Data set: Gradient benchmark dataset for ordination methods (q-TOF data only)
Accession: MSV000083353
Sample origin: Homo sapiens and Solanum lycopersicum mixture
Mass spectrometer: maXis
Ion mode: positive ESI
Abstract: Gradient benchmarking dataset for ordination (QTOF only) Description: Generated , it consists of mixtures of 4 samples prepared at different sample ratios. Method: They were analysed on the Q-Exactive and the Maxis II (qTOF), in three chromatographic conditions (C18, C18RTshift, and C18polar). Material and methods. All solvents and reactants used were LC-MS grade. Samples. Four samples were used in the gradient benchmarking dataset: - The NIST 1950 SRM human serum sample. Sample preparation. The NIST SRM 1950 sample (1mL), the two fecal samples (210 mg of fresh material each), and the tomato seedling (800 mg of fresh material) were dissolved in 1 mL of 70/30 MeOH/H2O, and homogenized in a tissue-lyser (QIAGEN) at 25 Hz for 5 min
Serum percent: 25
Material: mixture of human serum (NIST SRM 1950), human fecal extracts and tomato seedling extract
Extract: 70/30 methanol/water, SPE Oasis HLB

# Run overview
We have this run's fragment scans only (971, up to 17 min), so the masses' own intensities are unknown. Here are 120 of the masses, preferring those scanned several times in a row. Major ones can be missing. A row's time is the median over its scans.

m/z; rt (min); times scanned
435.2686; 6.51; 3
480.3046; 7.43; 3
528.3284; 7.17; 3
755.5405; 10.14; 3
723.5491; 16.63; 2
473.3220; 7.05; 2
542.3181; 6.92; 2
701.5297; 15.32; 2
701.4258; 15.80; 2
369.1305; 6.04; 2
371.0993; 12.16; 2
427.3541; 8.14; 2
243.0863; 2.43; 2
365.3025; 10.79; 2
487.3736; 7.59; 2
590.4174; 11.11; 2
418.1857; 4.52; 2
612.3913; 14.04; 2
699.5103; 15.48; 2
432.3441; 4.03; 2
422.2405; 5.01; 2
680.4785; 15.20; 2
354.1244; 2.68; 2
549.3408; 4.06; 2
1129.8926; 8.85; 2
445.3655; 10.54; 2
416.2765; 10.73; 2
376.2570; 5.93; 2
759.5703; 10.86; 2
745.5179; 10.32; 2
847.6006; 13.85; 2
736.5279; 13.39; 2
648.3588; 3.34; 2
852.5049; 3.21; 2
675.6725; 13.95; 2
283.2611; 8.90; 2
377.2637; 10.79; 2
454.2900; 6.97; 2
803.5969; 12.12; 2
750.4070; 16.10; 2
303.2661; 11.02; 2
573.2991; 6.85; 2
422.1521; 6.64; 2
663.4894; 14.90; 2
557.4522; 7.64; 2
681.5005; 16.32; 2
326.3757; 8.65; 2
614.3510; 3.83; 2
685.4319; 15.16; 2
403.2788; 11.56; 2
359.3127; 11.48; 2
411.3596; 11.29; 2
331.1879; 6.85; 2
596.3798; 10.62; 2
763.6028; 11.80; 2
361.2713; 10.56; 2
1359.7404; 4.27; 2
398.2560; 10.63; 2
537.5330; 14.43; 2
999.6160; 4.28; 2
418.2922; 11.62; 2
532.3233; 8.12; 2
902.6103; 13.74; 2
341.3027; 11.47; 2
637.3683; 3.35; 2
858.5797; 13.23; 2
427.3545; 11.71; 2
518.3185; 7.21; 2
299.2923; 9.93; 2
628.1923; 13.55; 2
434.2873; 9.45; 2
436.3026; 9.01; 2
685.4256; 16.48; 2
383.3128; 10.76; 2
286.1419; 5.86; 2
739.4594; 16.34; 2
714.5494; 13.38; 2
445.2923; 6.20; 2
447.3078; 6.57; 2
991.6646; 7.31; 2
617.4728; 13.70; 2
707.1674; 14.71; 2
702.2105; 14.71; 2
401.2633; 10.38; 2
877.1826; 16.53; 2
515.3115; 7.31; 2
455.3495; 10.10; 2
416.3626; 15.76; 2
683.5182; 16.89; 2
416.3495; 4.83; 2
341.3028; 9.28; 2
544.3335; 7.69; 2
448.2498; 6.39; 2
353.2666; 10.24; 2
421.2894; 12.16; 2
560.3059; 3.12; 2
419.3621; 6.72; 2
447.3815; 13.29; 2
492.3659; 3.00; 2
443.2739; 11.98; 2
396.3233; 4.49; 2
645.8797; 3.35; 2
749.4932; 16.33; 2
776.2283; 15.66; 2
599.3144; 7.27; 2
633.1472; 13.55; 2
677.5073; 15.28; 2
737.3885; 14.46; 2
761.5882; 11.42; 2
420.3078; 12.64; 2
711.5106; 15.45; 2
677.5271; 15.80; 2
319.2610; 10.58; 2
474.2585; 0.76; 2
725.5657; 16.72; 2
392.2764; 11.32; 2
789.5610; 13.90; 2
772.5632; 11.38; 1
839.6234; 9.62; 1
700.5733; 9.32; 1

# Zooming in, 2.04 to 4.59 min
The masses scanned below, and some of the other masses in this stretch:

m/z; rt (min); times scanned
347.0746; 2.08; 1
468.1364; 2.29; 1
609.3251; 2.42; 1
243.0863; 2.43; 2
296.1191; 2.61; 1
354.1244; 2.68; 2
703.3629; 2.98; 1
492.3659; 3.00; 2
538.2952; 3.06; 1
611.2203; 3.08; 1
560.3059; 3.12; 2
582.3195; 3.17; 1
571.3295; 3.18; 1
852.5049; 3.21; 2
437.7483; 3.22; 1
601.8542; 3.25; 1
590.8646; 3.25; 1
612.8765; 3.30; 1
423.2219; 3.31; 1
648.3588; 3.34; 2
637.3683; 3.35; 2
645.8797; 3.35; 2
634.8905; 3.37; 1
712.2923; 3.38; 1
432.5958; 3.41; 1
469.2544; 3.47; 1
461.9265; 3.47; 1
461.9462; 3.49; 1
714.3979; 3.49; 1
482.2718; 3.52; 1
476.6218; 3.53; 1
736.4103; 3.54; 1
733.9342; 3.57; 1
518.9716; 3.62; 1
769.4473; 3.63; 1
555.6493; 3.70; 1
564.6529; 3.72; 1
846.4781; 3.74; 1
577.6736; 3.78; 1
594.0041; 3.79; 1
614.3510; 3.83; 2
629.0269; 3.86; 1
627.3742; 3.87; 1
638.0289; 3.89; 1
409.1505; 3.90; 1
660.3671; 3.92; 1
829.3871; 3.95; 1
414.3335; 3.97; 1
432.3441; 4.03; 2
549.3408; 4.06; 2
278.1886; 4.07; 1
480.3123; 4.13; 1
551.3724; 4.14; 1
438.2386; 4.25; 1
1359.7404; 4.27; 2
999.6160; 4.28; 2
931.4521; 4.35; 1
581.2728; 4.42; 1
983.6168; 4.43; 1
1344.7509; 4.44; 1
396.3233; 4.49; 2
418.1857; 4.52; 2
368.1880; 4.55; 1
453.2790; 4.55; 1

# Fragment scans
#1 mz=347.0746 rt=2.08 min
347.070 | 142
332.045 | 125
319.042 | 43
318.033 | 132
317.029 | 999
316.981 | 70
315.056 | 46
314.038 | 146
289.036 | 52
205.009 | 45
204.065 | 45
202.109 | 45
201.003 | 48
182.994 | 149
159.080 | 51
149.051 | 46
[M+H]+ of C17H14O8; probably COc1c(O)c(OC)c2oc(-c3ccc(O)c(O)c3)cc(=O)c2c1O or a near isomer. (p = 0.83). Likely class: Flavonoids. This scan alone may not settle the call.
Annotated peaks: 159.080 C11H11O+ (C6H4O7 lost) | 201.003 C7H5O7+ (C10H10O lost) | 317.029 C15H9O8+ (C2H6 lost)

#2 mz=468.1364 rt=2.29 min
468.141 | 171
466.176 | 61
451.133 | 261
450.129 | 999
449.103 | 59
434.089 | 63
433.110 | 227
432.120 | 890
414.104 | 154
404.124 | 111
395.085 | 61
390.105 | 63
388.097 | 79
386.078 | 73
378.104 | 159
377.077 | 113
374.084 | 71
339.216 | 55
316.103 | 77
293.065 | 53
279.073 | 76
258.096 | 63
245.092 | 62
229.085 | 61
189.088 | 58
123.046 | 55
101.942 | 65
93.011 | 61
Candidate ion formulas, none certain: C23H22N3O8+ 0.57. The first would be C23H21N3O8 as [M+H]+. Assuming C23H22N3O8+: peaks explained: 450.129 C23H20N3O7+, 432.120 C23H18N3O6+, 404.124 C22H18N3O5+, 395.085 C20H15N2O7+, 377.077 C20H13N2O6+, 293.065 C14H13O7+, 258.096 C11H16NO6+, 245.092 C13H13N2O3+, 229.085 C14H13O3+. Losses from the precursor: H2O to 450.129.

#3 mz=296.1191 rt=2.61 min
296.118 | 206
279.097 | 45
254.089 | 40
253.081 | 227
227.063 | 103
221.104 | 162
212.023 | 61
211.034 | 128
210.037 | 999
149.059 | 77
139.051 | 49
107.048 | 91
[M+H]+ of C17H17N3S, probably c1ccc2c(c1)N=C(N1CCNCC1)c1ccccc1S2. (p = 0.85). Likely class: Benzothiazepines. This scan alone may not settle the call.
Candidates for C17H17N3S [M+H]+, with the chance of each: c1ccc2c(c1)N=C(N1CCNCC1)c1ccccc1S2 (0.85) | something else (0.15)
Annotated peaks: 210.037 C13H8NS+ from *C1=Nc2ccccc2Sc2ccccc21 | 227.063 C13H11N2S+ (C4H7N lost) | 296.118 C17H18N3S+ (precursor)

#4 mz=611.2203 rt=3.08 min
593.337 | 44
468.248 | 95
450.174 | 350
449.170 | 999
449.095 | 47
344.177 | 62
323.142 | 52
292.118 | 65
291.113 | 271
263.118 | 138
Candidate ion formulas, none certain: C31H35N2O11+ 0.58. The first would be C31H34N2O11 as [M+H]+. Assuming C31H35N2O11+: fragments: 449.170 C25H25N2O6+, 449.095 C23H17N2O8+, 323.142 C24H19O+, 291.113 C18H15N2O2+, 263.118 C17H15N2O+. Losses from the precursor: C6H10O5 to 449.170.

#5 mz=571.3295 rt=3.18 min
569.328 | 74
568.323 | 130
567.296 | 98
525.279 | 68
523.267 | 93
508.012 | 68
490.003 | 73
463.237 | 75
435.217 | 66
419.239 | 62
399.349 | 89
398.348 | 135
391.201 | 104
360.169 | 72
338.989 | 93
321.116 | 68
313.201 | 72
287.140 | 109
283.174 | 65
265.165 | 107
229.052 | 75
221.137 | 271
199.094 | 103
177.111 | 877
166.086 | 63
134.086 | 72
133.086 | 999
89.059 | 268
Ion formula probably C26H51O13+. (p = 0.54).
Annotated peaks: 89.059 C4H9O2+ | 133.086 C6H13O3+ | 177.111 C8H17O4+ | 221.137 C10H21O5+ | 265.165 C12H25O6+ | 283.174 C12H27O7+ | 313.201 C17H29O5+ | 463.237 C18H39O13+ (C8H12 lost)

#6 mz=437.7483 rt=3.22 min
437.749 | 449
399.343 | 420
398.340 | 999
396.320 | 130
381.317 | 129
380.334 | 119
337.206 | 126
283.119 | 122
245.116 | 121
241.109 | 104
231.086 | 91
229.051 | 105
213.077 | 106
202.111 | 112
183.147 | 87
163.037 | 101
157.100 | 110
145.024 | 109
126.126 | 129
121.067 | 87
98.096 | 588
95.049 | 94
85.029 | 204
Fragments with one fitting formula: 157.100 C12H13+, 98.096 C6H12N+, 95.049 C6H7O+.

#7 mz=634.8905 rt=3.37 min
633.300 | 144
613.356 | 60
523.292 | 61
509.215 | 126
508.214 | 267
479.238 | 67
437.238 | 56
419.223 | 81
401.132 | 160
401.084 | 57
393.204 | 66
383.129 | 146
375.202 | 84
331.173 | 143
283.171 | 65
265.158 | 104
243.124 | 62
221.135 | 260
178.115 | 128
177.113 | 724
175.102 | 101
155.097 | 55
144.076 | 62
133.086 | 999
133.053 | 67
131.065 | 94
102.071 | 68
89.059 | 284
Fragments with one fitting formula: 144.076 C5H10N3O2+, 133.086 C6H13O3+, 89.059 C4H9O2+.

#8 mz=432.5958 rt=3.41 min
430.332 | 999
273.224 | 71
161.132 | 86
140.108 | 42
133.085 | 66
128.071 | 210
Fragments with one fitting formula: 161.132 C12H17+, 128.071 C6H10NO2+.

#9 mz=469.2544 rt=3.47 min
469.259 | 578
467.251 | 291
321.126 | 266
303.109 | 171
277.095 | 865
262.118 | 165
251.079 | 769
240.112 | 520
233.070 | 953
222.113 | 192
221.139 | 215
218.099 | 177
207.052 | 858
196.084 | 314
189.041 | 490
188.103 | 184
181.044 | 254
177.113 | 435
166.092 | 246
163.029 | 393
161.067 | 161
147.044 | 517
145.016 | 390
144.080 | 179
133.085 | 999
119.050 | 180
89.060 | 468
Fragments with one fitting formula: 133.085 C6H13O3+, 89.060 C4H9O2+.

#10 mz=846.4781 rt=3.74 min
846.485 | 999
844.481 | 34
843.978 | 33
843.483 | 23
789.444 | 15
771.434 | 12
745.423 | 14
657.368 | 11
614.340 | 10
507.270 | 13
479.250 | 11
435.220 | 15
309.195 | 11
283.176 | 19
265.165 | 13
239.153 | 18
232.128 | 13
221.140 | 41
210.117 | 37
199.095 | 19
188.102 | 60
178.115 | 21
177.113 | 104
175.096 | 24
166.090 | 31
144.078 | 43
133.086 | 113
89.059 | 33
Fragments with one fitting formula: 133.086 C6H13O3+, 89.059 C4H9O2+.

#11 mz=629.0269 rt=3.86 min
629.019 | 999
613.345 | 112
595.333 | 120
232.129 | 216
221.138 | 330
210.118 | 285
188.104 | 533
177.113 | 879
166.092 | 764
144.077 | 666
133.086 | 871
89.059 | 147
Fragments with one fitting formula: 133.086 C6H13O3+, 89.059 C4H9O2+.

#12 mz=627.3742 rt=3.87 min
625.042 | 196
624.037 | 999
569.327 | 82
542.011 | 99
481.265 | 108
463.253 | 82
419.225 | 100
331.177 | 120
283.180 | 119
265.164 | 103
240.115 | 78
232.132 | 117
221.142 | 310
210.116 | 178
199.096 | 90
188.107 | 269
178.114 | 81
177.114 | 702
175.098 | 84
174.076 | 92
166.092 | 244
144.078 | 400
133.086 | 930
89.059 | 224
Fragments with one fitting formula: 133.086 C6H13O3+, 89.059 C4H9O2+.

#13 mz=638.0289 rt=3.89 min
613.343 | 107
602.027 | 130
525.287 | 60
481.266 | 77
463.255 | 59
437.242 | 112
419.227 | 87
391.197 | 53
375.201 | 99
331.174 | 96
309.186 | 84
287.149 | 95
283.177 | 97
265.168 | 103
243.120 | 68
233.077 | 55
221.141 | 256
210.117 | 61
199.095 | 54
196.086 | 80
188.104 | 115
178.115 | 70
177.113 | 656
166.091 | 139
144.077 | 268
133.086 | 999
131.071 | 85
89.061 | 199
Fragments with one fitting formula: 133.086 C6H13O3+, 131.071 C6H11O3+.

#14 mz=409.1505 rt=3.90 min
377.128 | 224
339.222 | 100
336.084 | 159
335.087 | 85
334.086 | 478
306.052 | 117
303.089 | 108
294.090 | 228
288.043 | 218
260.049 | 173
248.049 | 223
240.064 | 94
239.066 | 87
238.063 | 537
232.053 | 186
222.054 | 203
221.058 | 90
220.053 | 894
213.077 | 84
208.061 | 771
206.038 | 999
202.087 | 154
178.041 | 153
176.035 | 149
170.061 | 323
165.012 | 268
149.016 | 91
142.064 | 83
C20H25ClN2O5, seen as [M+H]+; assigned to amlodipine, CCOC(=O)C1=C(COCCN)NC(C)=C(C(=O)OC)C1c1ccccc1Cl. (p = 0.97).
Candidates for C20H25ClN2O5 [M+H]+, with the chance of each: amlodipine, CCOC(=O)C1=C(COCCN)NC(C)=C(C(=O)OC)C1c1ccccc1Cl (0.97) | something else (0.03)
Annotated peaks: 142.064 C10H8N+ | 149.016 C9H6Cl+ | 170.061 C8H11ClN2+• | 178.041 C10H9ClN+ | 220.053 C12H11ClNO+ (C8H15NO4 lost) | 222.054 C14H8NO2+ | 238.063 C12H13ClNO2+ (C8H13NO3 lost) | 240.064 C8H15ClNO5+ (C12H11N lost) | 294.090 C18H15ClN2+• | 303.089 C16H16ClN2O2+ (C4H10O3 lost) | 306.052 C15H13ClNO4+ (C5H13NO lost)

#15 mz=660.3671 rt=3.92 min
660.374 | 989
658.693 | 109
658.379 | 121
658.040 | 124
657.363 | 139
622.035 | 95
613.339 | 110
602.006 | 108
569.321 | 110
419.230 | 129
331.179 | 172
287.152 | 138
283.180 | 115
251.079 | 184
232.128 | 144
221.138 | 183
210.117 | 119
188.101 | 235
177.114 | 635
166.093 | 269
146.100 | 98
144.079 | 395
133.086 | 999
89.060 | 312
Ion formula probably C32H50N7O8+. The call may need more than this one scan. (p = 0.54).
Annotated peaks: 232.128 C9H18N3O4+ | 283.180 C18H23N2O+ | 287.152 C17H21NO3+• | 331.179 C22H23N2O+ | 569.321 C30H43N5O6+• | 660.374 C32H50N7O8+ (precursor)

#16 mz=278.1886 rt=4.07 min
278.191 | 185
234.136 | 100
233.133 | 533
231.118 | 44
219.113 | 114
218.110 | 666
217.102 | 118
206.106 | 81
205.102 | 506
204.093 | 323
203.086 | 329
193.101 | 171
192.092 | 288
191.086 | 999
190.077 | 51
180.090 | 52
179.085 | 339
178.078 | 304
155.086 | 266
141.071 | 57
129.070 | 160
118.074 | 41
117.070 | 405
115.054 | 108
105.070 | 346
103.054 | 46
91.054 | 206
Fragments with one fitting formula: 155.086 C12H11+, 129.070 C10H9+, 117.070 C9H9+, 115.054 C9H7+, 105.070 C8H9+, 91.054 C7H7+.

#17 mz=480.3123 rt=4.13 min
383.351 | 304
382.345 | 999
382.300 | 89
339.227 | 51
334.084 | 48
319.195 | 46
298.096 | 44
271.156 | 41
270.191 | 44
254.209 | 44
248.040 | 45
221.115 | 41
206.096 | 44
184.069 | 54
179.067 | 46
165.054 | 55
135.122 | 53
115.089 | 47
Likely formula C27H45NO4S ([M+H]+, ion C27H46NO4S+). This scan alone may not settle the call. (p = 0.73).
Annotated peaks: 165.054 C9H9O3+ | 206.096 C15H12N+ | 382.345 C27H44N+ (H2O4S lost)

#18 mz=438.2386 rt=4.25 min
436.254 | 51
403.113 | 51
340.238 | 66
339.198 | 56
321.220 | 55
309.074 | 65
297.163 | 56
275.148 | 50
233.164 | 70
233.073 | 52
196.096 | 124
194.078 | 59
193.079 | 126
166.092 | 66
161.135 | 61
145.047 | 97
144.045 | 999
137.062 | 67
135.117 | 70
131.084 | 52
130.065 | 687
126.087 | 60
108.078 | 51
Fragments with one fitting formula: 135.117 C10H15+, 130.065 C9H8N+.

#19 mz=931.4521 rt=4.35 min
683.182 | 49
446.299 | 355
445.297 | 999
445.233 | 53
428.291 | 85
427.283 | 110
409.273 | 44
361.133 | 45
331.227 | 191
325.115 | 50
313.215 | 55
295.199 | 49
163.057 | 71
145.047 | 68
Ion formula probably C45H71O20+. This scan alone may not settle the call.

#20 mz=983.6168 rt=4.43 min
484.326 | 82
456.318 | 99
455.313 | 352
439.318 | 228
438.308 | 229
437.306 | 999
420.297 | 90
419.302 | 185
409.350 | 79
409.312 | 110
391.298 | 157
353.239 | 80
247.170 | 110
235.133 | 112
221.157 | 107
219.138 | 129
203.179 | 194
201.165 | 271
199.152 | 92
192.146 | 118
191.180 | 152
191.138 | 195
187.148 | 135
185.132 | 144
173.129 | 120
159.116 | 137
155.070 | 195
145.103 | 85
Fragments with one fitting formula: 159.116 C12H15+, 155.070 C8H11O3+.

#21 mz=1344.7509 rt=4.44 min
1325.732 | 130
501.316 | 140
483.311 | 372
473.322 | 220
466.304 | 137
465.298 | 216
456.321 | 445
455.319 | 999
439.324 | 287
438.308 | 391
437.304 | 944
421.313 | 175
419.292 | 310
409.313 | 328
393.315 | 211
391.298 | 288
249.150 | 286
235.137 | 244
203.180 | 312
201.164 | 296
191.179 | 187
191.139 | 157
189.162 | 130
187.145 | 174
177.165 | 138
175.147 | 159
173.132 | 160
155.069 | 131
Likely formula C72H110O23 ([M+H]+, ion C72H111O23+). What was isolated is the M+1 isotope of that ion. (p = 0.74)

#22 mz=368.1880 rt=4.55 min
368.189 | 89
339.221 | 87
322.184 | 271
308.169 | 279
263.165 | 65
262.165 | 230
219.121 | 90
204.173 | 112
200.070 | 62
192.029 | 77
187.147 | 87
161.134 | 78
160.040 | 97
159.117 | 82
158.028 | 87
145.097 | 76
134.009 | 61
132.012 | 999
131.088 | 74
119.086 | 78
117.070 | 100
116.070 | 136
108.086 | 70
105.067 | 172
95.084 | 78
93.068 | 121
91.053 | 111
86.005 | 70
Losses from the precursor: CH2O2 to 322.184, C2H4O2 to 308.169. Fragments with one fitting formula: 145.097 C6H13N2O2+, 119.086 C9H11+, 117.070 C9H9+, 116.070 C5H10NO2+.

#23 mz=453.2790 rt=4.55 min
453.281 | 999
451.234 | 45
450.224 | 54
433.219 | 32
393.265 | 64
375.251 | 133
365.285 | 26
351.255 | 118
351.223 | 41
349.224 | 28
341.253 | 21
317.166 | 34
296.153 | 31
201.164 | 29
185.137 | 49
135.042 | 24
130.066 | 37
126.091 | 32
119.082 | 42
Fragments with one fitting formula: 130.066 C9H8N+, 126.091 C7H12NO+.

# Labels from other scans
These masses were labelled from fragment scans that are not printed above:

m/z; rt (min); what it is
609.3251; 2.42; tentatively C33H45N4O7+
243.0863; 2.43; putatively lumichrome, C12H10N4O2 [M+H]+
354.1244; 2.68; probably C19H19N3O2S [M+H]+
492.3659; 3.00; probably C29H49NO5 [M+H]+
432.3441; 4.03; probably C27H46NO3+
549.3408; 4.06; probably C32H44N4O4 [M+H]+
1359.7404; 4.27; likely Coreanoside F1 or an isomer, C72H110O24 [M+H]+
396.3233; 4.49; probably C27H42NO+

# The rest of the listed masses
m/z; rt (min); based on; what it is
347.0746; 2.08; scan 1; likely COc1c(O)c(OC)c2oc(-c3ccc(O)c(O)c3)cc(=O)c2c1O or an isomer, C17H14O8 [M+H]+
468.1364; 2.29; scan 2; not assigned
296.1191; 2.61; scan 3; likely c1ccc2c(c1)N=C(N1CCNCC1)c1ccccc1S2, C17H17N3S [M+H]+
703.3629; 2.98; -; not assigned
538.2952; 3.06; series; likely an ethoxylated polymer, one of a series 44.026 Da apart in neutral mass
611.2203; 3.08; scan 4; not assigned
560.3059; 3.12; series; likely an ethoxylated polymer, one of a series 44.026 Da apart in neutral mass
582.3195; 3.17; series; likely an ethoxylated polymer, one of a series 44.026 Da apart in neutral mass
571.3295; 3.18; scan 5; tentatively C26H51O13+, in a PEG-type series, so probably a contaminant
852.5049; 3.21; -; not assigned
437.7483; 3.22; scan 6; not assigned
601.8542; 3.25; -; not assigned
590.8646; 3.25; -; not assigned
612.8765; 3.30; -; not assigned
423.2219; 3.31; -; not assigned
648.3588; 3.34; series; likely an ethoxylated polymer, one of a series 44.026 Da apart in neutral mass
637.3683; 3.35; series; likely an ethoxylated polymer, one of a series 44.026 Da apart in neutral mass
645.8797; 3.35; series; likely an ethoxylated polymer, one of a series 44.026 Da apart in neutral mass
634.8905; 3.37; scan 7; not assigned
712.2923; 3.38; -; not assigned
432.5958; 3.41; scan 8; not assigned
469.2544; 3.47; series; likely an ethoxylated polymer, one of a series 44.026 Da apart in neutral mass
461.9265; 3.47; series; likely an ethoxylated polymer, one of a series 44.026 Da apart in neutral mass
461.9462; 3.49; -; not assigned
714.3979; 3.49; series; likely an ethoxylated polymer, one of a series 44.026 Da apart in neutral mass
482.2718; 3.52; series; likely an ethoxylated polymer, one of a series 44.026 Da apart in neutral mass
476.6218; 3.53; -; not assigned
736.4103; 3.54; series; likely an ethoxylated polymer, one of a series 44.026 Da apart in neutral mass
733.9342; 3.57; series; likely an ethoxylated polymer, one of a series 44.026 Da apart in neutral mass
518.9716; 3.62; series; likely an ethoxylated polymer, one of a series 44.026 Da apart in neutral mass
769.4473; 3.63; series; likely an ethoxylated polymer, one of a series 44.026 Da apart in neutral mass
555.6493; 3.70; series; likely an ethoxylated polymer, one of a series 44.026 Da apart in neutral mass
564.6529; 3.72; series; likely an ethoxylated polymer, one of a series 44.026 Da apart in neutral mass
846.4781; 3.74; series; likely an ethoxylated polymer, one of a series 44.026 Da apart in neutral mass
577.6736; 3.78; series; likely an ethoxylated polymer, one of a series 44.026 Da apart in neutral mass
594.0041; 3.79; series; likely an ethoxylated polymer, one of a series 44.026 Da apart in neutral mass
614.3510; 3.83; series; likely an ethoxylated polymer, one of a series 44.026 Da apart in neutral mass
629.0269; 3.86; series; likely an ethoxylated polymer, one of a series 44.026 Da apart in neutral mass
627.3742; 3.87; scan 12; not assigned
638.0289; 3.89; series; likely an ethoxylated polymer, one of a series 44.026 Da apart in neutral mass
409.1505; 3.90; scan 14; amlodipine, C20H25ClN2O5 [M+H]+
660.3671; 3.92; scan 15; tentatively C32H50N7O8+
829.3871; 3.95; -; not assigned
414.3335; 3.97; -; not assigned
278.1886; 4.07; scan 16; not assigned
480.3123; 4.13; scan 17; probably C27H45NO4S [M+H]+
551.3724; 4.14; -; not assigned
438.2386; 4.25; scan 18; not assigned
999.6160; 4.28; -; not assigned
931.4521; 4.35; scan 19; tentatively C45H71O20+
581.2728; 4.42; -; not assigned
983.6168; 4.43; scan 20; not assigned
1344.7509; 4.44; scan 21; perhaps an isotope peak of C72H111O23+
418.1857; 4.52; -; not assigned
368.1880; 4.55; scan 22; not assigned
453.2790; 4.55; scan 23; not assigned